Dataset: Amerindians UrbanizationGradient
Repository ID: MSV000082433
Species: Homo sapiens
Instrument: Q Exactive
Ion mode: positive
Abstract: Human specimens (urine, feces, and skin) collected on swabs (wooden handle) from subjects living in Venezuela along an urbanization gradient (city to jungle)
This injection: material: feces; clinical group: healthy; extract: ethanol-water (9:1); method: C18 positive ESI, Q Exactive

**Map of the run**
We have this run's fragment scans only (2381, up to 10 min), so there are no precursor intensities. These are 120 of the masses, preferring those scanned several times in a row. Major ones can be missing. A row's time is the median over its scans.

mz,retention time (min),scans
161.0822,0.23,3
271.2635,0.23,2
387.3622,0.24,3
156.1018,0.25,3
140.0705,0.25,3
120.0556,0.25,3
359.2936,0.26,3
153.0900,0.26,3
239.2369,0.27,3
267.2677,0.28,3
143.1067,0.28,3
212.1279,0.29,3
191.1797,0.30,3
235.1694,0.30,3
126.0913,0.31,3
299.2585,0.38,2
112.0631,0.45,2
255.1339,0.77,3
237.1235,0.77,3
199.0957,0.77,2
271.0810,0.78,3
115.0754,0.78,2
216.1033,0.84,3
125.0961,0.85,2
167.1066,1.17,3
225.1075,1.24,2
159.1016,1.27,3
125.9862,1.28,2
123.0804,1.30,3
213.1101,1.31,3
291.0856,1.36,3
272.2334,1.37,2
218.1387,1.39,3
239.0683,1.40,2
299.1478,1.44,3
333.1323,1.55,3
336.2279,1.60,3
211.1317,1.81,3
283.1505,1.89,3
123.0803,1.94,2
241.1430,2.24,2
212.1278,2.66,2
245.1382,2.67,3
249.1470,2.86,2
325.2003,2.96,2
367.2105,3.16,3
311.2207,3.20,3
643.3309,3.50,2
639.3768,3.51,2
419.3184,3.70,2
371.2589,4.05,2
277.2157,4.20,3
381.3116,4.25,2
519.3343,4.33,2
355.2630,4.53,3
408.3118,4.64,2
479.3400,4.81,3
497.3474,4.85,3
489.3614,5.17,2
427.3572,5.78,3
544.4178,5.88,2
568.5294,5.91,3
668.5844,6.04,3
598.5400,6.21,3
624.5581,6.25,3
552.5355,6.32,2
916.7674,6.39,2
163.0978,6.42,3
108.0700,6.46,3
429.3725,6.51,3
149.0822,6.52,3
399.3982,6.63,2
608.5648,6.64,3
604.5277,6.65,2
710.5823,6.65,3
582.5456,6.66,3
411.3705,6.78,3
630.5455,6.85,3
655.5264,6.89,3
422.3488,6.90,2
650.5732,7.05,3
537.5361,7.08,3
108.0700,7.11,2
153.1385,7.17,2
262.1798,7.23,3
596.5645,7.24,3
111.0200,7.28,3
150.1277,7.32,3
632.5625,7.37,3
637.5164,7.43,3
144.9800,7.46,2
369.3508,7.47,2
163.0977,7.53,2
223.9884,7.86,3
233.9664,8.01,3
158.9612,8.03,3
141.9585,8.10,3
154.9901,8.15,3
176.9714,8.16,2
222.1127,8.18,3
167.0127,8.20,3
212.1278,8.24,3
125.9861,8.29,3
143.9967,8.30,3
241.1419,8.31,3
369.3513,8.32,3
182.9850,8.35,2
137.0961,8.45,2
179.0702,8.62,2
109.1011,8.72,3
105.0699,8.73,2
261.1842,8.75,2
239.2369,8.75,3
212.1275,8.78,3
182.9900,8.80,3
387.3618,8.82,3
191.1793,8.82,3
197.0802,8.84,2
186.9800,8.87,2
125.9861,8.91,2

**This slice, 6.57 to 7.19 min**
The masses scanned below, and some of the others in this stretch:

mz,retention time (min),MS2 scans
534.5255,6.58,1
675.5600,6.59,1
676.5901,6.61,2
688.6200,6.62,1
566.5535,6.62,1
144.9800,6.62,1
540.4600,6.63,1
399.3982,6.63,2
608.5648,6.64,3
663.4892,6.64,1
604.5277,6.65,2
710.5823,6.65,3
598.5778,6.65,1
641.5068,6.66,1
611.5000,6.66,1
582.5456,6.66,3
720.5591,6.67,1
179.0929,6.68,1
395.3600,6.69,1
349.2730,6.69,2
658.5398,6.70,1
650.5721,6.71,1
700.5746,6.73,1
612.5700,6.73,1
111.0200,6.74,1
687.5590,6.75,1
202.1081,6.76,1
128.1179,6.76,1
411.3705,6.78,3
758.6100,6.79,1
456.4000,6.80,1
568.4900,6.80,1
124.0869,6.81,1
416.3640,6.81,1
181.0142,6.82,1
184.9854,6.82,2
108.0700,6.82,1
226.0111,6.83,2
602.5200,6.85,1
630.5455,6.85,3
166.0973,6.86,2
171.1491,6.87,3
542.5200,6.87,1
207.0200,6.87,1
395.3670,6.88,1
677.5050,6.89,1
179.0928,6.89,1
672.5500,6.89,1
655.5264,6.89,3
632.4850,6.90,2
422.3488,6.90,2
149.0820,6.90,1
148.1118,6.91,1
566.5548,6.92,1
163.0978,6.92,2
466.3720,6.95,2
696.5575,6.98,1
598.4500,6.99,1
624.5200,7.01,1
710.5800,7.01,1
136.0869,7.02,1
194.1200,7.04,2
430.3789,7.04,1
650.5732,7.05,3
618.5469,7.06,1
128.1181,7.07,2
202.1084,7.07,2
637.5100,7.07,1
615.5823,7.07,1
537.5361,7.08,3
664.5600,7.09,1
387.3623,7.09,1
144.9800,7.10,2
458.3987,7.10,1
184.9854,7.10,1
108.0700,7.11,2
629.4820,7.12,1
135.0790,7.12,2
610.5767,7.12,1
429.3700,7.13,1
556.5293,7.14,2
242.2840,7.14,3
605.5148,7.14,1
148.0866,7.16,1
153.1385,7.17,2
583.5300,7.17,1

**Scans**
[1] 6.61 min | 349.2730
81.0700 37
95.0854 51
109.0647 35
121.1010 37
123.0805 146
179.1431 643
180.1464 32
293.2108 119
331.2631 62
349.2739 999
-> Composition C22H37O3+; not identified further.
Annotated peaks: 81.0700 C6H9+; 95.0854 C7H11+; 109.0647 C7H9O+; 123.0805 C8H11O+; 179.1431 C12H19O+; 293.2108 C18H29O3+ loss of C4H8; 331.2631 C22H35O2+ loss of H2O; 349.2739 C22H37O3+ (precursor)

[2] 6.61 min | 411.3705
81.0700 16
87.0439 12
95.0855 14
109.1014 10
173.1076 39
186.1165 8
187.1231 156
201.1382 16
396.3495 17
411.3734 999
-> By mass alone: 109.1014 C8H13+, 95.0855 C7H11+, 87.0439 C4H7O2+, 81.0700 C6H9+. Tentative formulas, best first: C23H47N4O2+ 0.10. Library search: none.

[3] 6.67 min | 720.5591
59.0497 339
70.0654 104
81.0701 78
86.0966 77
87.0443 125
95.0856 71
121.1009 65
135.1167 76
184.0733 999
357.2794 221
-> By mass alone: 95.0856 C7H11+, 87.0443 C4H7O2+, 86.0966 C5H12N+, 81.0701 C6H9+, 70.0654 C4H8N+, 59.0497 C3H7O+. No formula scored well. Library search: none.

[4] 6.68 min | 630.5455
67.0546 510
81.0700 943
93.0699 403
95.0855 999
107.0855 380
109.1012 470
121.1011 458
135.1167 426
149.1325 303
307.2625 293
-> Formula only (level 4): C40H68O4, [M+NH4]+.
Annotated peaks: 67.0546 C5H7+; 81.0700 C6H9+; 93.0699 C7H9+; 95.0855 C7H11+; 107.0855 C8H11+; 109.1012 C8H13+; 149.1325 C11H17+; 307.2625 C20H35O2+

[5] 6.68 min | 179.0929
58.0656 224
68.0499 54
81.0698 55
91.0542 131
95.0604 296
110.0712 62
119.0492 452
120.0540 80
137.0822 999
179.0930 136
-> Composition C8H11N4O+; not identified further.
Annotated peaks: 58.0656 C3H8N+; 68.0499 C4H6N+; 81.0698 C6H9+ loss of C2H2N4O; 95.0604 C5H7N2+ loss of C3H4N2O; 110.0712 C5H8N3+ loss of C3H3NO; 137.0822 C6H9N4+ loss of C2H2O; 179.0930 C8H11N4O+ (precursor)

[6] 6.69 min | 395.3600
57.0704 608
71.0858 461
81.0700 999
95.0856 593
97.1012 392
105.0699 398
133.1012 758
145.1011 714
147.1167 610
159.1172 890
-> By mass alone: 159.1172 C12H15+, 147.1167 C11H15+, 145.1011 C11H13+, 105.0699 C8H9+, 97.1012 C7H13+, 95.0856 C7H11+, 81.0700 C6H9+, 71.0858 C5H11+, 57.0704 C4H9+. No formula scored well. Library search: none.

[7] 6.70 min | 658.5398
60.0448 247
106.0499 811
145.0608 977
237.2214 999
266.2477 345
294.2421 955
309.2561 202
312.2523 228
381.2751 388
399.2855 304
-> [M+NH4]+ of C36H68N2O7; a weak lead is CCCCCCCCCCCCCCCCCCC(=O)OC(CCCCC)CCCCCC(=O)NCC(=O)NC(CO)C(=O)O or something close to it. Class: Carboxylic acids and derivatives.
Annotated peaks: 60.0448 C2H6NO+; 106.0499 C3H8NO3+; 145.0608 C5H9N2O3+; 237.2214 C16H29O+; 266.2477 C17H32NO+; 294.2421 C18H32NO2+; 309.2561 C23H33+; 312.2523 C18H34NO3+; 399.2855 C21H39N2O5+

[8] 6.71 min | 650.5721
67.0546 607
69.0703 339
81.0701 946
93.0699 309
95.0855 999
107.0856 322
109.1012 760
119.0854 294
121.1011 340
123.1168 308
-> Tentative formulas, best first: C40H76NO5+ 0.78. The first would be C40H72O5 as [M+NH4]+. Assuming C40H76NO5+: assigned ions: 123.1168 C9H15+, 119.0854 C9H11+, 109.1012 C8H13+, 107.0856 C8H11+, 95.0855 C7H11+, 93.0699 C7H9+, 81.0701 C6H9+, 69.0703 C5H9+, 67.0546 C5H7+. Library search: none.

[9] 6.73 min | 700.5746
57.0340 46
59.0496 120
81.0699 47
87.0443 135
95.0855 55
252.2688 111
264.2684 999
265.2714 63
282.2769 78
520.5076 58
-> Fragments are those of a hexosylceramide. Mass fits HexCer 18:1;O2/16:0, C40H77NO8, as [M+H]+.
Annotated peaks: 57.0340 C3H5O+; 59.0496 C3H7O+; 81.0699 C6H9+; 87.0443 C4H7O2+; 95.0855 C7H11+; 252.2688 C17H34N+; 264.2684 C18H34N+; 520.5076 C34H66NO2+

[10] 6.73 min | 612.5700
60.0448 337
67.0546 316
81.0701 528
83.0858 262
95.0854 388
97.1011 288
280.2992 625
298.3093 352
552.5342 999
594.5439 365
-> By mass alone: 97.1011 C7H13+, 95.0854 C7H11+, 83.0858 C6H11+, 81.0701 C6H9+, 67.0546 C5H7+, 60.0448 C2H6NO+. No formula scored well. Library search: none.

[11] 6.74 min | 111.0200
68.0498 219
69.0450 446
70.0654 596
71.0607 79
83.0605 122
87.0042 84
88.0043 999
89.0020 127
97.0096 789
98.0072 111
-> No formula scored well. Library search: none.

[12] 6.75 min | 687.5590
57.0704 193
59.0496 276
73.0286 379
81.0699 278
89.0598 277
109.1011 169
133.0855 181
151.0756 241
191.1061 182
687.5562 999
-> By mass alone: 109.1011 C8H13+, 89.0598 C4H9O2+, 81.0699 C6H9+, 73.0286 C3H5O2+, 59.0496 C3H7O+, 57.0704 C4H9+. No formula scored well. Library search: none.

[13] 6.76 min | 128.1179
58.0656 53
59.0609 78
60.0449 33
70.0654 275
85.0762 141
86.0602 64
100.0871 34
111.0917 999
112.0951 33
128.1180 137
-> Level 3: related to the [M+H]+ ion of 1-Methylhistamine, Cn1cnc(CCN)c1, with +H2 (+2.0157 Da). 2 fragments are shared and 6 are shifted. Likely C6H13N3, observed as [M+H]+. Treat the relationship as a lead only.
Annotated peaks: 58.0656 C3H8N+ loss of C3H6N2; 70.0654 C4H8N+ loss of C2H6N2; 111.0917 C6H11N2+ loss of NH3; 128.1180 C6H14N3+ (precursor)

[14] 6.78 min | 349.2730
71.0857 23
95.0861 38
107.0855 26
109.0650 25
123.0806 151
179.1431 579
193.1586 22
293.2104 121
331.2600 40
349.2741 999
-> Composition C22H37O3+; not identified further.
Annotated peaks: 95.0861 C7H11+; 107.0855 C8H11+; 109.0650 C7H9O+; 123.0806 C8H11O+; 179.1431 C12H19O+; 293.2104 C18H29O3+ loss of C4H8; 349.2741 C22H37O3+ (precursor)

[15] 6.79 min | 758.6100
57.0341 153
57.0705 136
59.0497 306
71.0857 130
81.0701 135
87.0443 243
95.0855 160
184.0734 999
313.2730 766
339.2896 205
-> By mass alone: 95.0855 C7H11+, 87.0443 C4H7O2+, 81.0701 C6H9+, 71.0857 C5H11+, 59.0497 C3H7O+, 57.0705 C4H9+, 57.0341 C3H5O+. Tentative formulas, best first: C50H80NO4+ 0.19; C43H85NO7P+ 0.18. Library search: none.

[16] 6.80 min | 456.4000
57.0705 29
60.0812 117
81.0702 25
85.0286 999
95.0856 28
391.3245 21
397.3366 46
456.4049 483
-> By mass alone: 85.0286 C4H5O2+, 60.0812 C3H10N+. No formula scored well. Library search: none.

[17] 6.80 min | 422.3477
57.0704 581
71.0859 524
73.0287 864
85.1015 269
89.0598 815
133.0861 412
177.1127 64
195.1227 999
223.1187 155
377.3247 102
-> Ion C22H48NO6+, likely [M+NH4]+ of C22H44O6; structure open. Class: Carboxylic acids and derivatives.
Candidates for C22H44O6 [M+NH4]+, with the chance of each: CCCCCCCCCCCCCOCCOCCOCCOCCOC=O (in silico) 0.20; other 0.80
Annotated peaks: 57.0704 C4H9+; 71.0859 C5H11+; 73.0287 C3H5O2+; 85.1015 C6H13+; 195.1227 C8H19O5+; 223.1187 C9H19O6+; 377.3247 C21H45O5+ loss of CH3NO

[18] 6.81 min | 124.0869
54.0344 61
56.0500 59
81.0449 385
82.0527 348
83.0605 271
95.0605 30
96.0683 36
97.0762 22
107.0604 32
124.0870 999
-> Composition C6H10N3+; not identified further.
Annotated peaks: 54.0344 C3H4N+ loss of C3H6N2; 56.0500 C3H6N+ loss of C3H4N2; 81.0449 C4H5N2+ loss of C2H5N; 83.0605 C4H7N2+ loss of C2H3N; 95.0605 C5H7N2+ loss of CH3N; 97.0762 C5H9N2+ loss of HCN; 107.0604 C6H7N2+ loss of NH3; 124.0870 C6H10N3+ (precursor)

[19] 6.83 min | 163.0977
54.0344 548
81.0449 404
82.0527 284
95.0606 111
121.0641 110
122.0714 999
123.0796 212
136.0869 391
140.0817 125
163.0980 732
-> Composition C8H11N4+; not identified further.
Annotated peaks: 54.0344 C3H4N+; 81.0449 C4H5N2+ loss of C4H6N2; 95.0606 C5H7N2+ loss of C3H4N2; 121.0641 C6H7N3+•; 122.0714 C6H8N3+ loss of C2H3N; 123.0796 C6H9N3+•; 136.0869 C7H10N3+ loss of HCN; 163.0980 C8H11N4+ (precursor)

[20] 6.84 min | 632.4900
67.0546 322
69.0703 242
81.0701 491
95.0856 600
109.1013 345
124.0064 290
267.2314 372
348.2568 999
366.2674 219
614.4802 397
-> Ion C35H70NO6S+, likely [M+H]+ of C35H69NO6S; structure open. Class: Fatty Acyls.
Candidates for C35H69NO6S [M+H]+, with the chance of each: CC(C)CCCCCCCCCCCCC(O)C(CS(=O)(=O)O)NC(=O)CC(=O)CCCCCCCCCCCC(C)C (in silico) 0.09; CCCCCCCC=CCCCCCCC(O)C(=O)NC(CS(=O)(=O)O)C(O)CCCCCCCCCCCCCCC (in silico) 0.03; other 0.88
Annotated peaks: 67.0546 C5H7+; 69.0703 C5H9+; 81.0701 C6H9+; 95.0856 C7H11+; 109.1013 C8H13+; 124.0064 C2H6NO3S+; 267.2314 C17H31O2+; 348.2568 C18H38NO3S+; 366.2674 C18H40NO4S+; 614.4802 C35H68NO5S+ loss of H2O

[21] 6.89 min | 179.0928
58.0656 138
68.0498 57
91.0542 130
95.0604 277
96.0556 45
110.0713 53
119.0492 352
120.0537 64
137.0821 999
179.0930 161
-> Composition C8H11N4O+; not identified further.
Annotated peaks: 58.0656 C3H8N+; 68.0498 C4H6N+; 95.0604 C5H7N2+ loss of C3H4N2O; 96.0556 C4H6N3+ loss of C4H5NO; 110.0713 C5H8N3+ loss of C3H3NO; 137.0821 C6H9N4+ loss of C2H2O; 179.0930 C8H11N4O+ (precursor)

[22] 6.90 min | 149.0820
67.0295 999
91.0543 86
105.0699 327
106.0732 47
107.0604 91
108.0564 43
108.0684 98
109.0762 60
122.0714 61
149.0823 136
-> Composition C7H9N4+; not identified further.
Candidates for C7H8N4 [M+H]+, with the chance of each: (2,6-dimethylpyrimidin-4-yl)cyanamide, Cc1cc(NC#N)nc(C)n1 0.44; (4,6-Dimethylpyrimidin-2-yl)cyanamide, Cc1cc(C)nc(NC#N)n1 0.12; 5,7-dimethyl-[1,2,4]triazolo[1,5-a]pyrimidine, Cc1cc(C)n2ncnc2n1 0.09; other 0.35
Annotated peaks: 67.0295 C3H3N2+ loss of C4H6N2; 107.0604 C6H7N2+ loss of CH2N2; 108.0564 C5H6N3+ loss of C2H3N; 109.0762 C6H9N2+ loss of CN2; 122.0714 C6H8N3+ loss of HCN; 149.0823 C7H9N4+ (precursor)

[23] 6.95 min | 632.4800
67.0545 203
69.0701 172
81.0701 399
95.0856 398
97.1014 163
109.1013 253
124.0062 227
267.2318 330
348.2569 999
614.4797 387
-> By mass alone: 109.1013 C8H13+, 97.1014 C7H13+, 95.0856 C7H11+, 81.0701 C6H9+, 69.0701 C5H9+, 67.0545 C5H7+. No formula scored well. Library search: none.

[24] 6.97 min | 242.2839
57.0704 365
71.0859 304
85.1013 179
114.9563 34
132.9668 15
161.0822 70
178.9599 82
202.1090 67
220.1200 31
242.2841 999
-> Composition C16H36N+; not identified further. Class: Organonitrogen compounds. May be an in-source fragment.
Annotated peaks: 57.0704 C4H9+; 71.0859 C5H11+; 85.1013 C6H13+; 242.2841 C16H36N+ (precursor)

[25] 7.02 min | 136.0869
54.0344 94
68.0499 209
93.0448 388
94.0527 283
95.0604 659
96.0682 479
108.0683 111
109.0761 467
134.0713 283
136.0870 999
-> Composition C7H10N3+; not identified further.
Annotated peaks: 54.0344 C3H4N+ loss of C4H6N2; 68.0499 C4H6N+ loss of C3H4N2; 93.0448 C5H5N2+ loss of C2H5N; 94.0527 C5H6N2+•; 95.0604 C5H7N2+ loss of C2H3N; 108.0683 C6H8N2+•; 109.0761 C6H9N2+ loss of HCN; 136.0870 C7H10N3+ (precursor)

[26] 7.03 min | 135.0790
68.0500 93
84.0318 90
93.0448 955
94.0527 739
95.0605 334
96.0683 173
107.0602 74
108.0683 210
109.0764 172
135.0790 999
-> Losses from the precursor: HCN to 108.0683. By mass alone: 107.0602 C6H7N2+, 95.0605 C5H7N2+, 93.0448 C5H5N2+, 68.0500 C4H6N+. No formula scored well. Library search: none.

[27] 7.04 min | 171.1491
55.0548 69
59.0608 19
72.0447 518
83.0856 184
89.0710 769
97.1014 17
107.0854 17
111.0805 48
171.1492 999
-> Ion C9H19N2O+, likely [M+H]+ of C9H18N2O; structure open.
Candidates for C9H18N2O [M+H]+, with the chance of each: 3-Cyclohexyl-1,1-dimethylurea, CN(C)C(=O)NC1CCCCC1 0.28; other 0.72
Annotated peaks: 55.0548 C4H7+; 72.0447 C3H6NO+ loss of C6H13N; 83.0856 C6H11+ loss of C3H8N2O; 89.0710 C3H9N2O+ loss of C6H10; 111.0805 C7H11O+ loss of C2H8N2; 171.1492 C9H19N2O+ (precursor)

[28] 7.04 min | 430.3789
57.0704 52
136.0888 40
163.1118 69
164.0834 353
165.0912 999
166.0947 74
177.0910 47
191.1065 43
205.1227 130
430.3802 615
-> By mass alone: 57.0704 C4H9+. No formula scored well. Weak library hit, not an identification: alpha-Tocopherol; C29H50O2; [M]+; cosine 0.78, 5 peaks.

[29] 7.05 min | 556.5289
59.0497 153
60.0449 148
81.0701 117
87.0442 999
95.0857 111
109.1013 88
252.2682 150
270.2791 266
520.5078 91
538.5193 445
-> Ion C34H70NO4+, likely [M+H]+ of C34H69NO4; structure open.
Annotated peaks: 59.0497 C3H7O+; 60.0449 C2H6NO+; 81.0701 C6H9+; 87.0442 C4H7O2+; 95.0857 C7H11+; 109.1013 C8H13+; 252.2682 C17H34N+; 270.2791 C17H36NO+; 520.5078 C34H66NO2+ loss of 2 H2O; 538.5193 C34H68NO3+ loss of H2O

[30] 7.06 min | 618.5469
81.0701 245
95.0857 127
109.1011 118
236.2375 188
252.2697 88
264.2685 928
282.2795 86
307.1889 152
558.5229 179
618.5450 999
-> Ion C37H73NNaO4+, likely [M+Na]+ of C37H73NO4; structure open. This ion alone may not settle the call.
Annotated peaks: 81.0701 C6H9+; 95.0857 C7H11+; 109.1011 C8H13+; 236.2375 C16H30N+; 252.2697 C17H34N+; 264.2685 C18H34N+; 282.2795 C18H36NO+; 558.5229 C35H69NNaO2+ loss of C2H4O2; 618.5450 C37H73NNaO4+ (precursor)

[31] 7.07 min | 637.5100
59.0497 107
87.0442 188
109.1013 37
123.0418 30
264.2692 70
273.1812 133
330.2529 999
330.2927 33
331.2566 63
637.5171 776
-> By mass alone: 87.0442 C4H7O2+, 59.0497 C3H7O+. No formula scored well. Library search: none.

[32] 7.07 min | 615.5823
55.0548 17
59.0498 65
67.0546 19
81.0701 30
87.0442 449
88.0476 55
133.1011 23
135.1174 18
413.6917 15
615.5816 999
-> By mass alone: 87.0442 C4H7O2+, 81.0701 C6H9+, 59.0498 C3H7O+. No formula scored well. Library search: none.

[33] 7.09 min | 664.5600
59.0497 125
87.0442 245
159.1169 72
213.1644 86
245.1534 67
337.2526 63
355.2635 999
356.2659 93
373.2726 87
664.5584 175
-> By mass alone: 159.1169 C12H15+, 87.0442 C4H7O2+, 59.0497 C3H7O+. No formula scored well. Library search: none.

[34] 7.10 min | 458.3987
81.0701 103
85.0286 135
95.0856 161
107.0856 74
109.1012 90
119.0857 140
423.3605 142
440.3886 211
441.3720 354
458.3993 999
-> Composition C30H52NO2+; not identified further.
Annotated peaks: 81.0701 C6H9+; 85.0286 C4H5O2+; 95.0856 C7H11+; 107.0856 C8H11+; 109.1012 C8H13+; 119.0857 C9H11+; 423.3605 C30H47O+ loss of H2O + NH3; 440.3886 C30H50NO+ loss of H2O; 441.3720 C30H49O2+ loss of NH3; 458.3993 C30H52NO2+ (precursor)

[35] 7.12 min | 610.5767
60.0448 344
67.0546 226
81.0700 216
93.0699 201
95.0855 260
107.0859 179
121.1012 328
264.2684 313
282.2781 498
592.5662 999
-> Lipid Cer 38:1;O3 (C38H75NO4, [M+H]+); chains and positions are not fixed.
Annotated peaks: 60.0448 C2H6NO+; 67.0546 C5H7+; 81.0700 C6H9+; 93.0699 C7H9+; 95.0855 C7H11+; 107.0859 C8H11+; 264.2684 C18H34N+; 282.2781 C18H36NO+; 592.5662 C38H74NO3+ loss of H2O

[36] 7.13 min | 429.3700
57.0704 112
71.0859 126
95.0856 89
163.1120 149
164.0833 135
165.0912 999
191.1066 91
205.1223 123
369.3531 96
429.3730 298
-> Composition C29H49O2+; not identified further. Class: Prenol lipids.
Candidates, with the chance of each: Cc1c(C)c2c(c(C)c1O)C=CC(C)(CCCC(C)CCCC(C)CCCC(C)C)O2 as [M+H]+ 0.12; Tocopherylquinone, CC1=C(C)C(=O)C(CCC(C)(O)CCCC(C)CCCC(C)CCCC(C)C)=C(C)C1=O as [M+H-H2O]+ 0.09; Cc1c(C)c2c(c(C)c1O)CCC(C)(CCCC(C)CCCC(C)CCCC(C)(C)O)O2 as [M+H-H2O]+ 0.04; 13-hydroxy-alpha-tocopherol, Cc1c(C)c2c(c(C)c1O)CCC(C)(CCCC(C)CCCC(C)CCCC(C)CO)O2 as [M+H-H2O]+ 0.03; other 0.72
Annotated peaks: 57.0704 C4H9+; 71.0859 C5H11+; 95.0856 C7H11+; 163.1120 C11H15O+; 164.0833 C10H12O2+•; 165.0912 C10H13O2+; 191.1066 C12H15O2+; 205.1223 C13H17O2+; 369.3531 C27H45+ loss of C2H4O2; 429.3730 C29H49O2+ (precursor)

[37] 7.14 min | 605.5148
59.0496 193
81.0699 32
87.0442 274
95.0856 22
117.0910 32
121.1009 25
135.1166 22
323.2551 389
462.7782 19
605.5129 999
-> Tentative composition C38H69O5+. This ion alone may not settle the call.
Annotated peaks: 59.0496 C3H7O+; 81.0699 C6H9+; 87.0442 C4H7O2+; 95.0856 C7H11+; 117.0910 C6H13O2+; 605.5129 C38H69O5+ (precursor)

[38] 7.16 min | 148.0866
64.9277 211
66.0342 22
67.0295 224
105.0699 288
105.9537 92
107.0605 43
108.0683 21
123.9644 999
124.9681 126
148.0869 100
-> Tentative composition C8H10N3+. Some main peaks are unassigned, so the spectrum may be mixed.

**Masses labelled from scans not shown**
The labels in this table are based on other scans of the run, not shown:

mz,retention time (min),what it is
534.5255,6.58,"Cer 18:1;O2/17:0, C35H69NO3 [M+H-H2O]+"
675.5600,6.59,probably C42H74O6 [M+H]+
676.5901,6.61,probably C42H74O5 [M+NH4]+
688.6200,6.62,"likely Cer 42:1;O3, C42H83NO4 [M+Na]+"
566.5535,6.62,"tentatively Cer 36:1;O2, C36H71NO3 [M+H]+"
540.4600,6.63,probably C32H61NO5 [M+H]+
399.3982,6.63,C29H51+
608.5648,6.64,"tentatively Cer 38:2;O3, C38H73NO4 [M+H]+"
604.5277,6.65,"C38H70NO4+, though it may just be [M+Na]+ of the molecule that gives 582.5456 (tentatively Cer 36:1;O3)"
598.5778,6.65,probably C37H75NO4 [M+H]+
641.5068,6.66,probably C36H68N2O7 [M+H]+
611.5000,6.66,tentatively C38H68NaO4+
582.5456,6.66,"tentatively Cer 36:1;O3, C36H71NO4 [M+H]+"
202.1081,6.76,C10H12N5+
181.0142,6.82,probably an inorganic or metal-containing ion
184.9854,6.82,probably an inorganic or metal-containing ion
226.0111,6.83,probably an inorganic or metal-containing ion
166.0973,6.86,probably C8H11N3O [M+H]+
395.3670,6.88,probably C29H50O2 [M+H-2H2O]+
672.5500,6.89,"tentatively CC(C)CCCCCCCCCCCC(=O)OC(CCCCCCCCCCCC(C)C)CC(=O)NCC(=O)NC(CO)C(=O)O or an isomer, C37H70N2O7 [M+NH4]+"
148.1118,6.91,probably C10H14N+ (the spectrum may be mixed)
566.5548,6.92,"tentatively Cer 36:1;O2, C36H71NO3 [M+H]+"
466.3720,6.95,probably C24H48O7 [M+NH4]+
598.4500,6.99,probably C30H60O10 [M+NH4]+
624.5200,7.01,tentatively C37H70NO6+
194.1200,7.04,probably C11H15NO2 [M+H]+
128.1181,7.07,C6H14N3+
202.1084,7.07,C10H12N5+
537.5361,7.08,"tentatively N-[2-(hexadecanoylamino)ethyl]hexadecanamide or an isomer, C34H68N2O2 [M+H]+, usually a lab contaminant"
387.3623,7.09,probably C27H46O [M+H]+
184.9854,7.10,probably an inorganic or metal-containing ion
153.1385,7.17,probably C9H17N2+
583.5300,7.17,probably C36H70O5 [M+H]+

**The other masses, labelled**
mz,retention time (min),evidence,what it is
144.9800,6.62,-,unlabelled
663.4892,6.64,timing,probably [M+Na]+ of the molecule that gives 641.5068 (C36H68N2O7)
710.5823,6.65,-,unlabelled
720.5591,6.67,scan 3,unlabelled
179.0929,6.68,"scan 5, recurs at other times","C8H11N4O+ (perhaps background, or a peak's tail)"
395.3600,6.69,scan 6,unlabelled
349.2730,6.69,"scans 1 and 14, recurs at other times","C22H37O3+ (perhaps background, or a peak's tail)"
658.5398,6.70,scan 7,"tentatively CCCCCCCCCCCCCCCCCCC(=O)OC(CCCCC)CCCCCC(=O)NCC(=O)NC(CO)C(=O)O or an isomer, C36H68N2O7 [M+NH4]+"
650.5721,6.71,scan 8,unlabelled
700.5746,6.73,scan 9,"HexCer 18:1;O2/16:0, C40H77NO8 [M+H]+"
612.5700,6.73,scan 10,unlabelled
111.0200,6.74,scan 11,unlabelled
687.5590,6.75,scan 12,unlabelled
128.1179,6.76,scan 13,probably C6H13N3 [M+H]+
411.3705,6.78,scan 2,unlabelled
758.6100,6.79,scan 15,unlabelled
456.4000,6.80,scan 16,unlabelled
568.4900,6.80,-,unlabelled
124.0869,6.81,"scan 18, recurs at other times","C6H10N3+ (perhaps background, or a peak's tail)"
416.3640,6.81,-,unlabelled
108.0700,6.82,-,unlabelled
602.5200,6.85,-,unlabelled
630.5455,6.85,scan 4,probably C40H68O4 [M+NH4]+
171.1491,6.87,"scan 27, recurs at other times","probably C9H18N2O [M+H]+ (perhaps background, or a peak's tail)"
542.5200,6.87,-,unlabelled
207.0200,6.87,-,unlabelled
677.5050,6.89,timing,probably [M+Na]+ of the molecule that gives 672.5500 (C37H70N2O7)
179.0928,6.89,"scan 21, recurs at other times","C8H11N4O+ (perhaps background, or a peak's tail)"
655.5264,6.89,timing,probably [M+H]+ of the molecule that gives 672.5500 (C37H70N2O7)
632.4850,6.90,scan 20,probably C35H69NO6S [M+H]+
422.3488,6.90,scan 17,probably C22H44O6 [M+NH4]+
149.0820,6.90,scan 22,C7H9N4+
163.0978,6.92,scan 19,C8H11N4+
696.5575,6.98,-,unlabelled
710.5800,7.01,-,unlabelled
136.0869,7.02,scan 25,C7H10N3+
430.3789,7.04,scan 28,unlabelled
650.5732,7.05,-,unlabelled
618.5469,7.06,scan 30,probably C37H73NO4 [M+Na]+
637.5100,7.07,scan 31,unlabelled
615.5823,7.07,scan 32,unlabelled
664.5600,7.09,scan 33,unlabelled
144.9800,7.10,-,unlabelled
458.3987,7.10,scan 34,C30H52NO2+
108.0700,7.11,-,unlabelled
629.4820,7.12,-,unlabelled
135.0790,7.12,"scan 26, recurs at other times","unlabelled (perhaps background, or a peak's tail)"
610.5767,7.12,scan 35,"Cer 38:1;O3, C38H75NO4 [M+H]+"
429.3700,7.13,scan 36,C29H49O2+
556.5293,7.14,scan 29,probably C34H69NO4 [M+H]+
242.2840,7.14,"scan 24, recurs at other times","C16H36N+ (perhaps background, or a peak's tail)"
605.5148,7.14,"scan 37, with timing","tentatively C38H69O5+, though it may just be [M+Na]+ of the molecule that gives 583.5300 (C36H70O5)"
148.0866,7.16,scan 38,tentatively C8H10N3+ (the spectrum may be mixed)

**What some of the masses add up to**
- At 6.66 min, 2 masses probably come from one molecule, C36H68N2O7: 641.5068 [M+H]+ and 663.4892 [M+Na]+.
- At 6.89 min, 3 masses probably come from one molecule, tentatively CC(C)CCCCCCCCCCCC(=O)OC(CCCCCCCCCCCC(C)C)CC(=O)NCC(=O)NC(CO)C(=O)O or an isomer (C37H70N2O7): 672.5500 [M+NH4]+, 655.5264 [M+H]+ and 677.5050 [M+Na]+.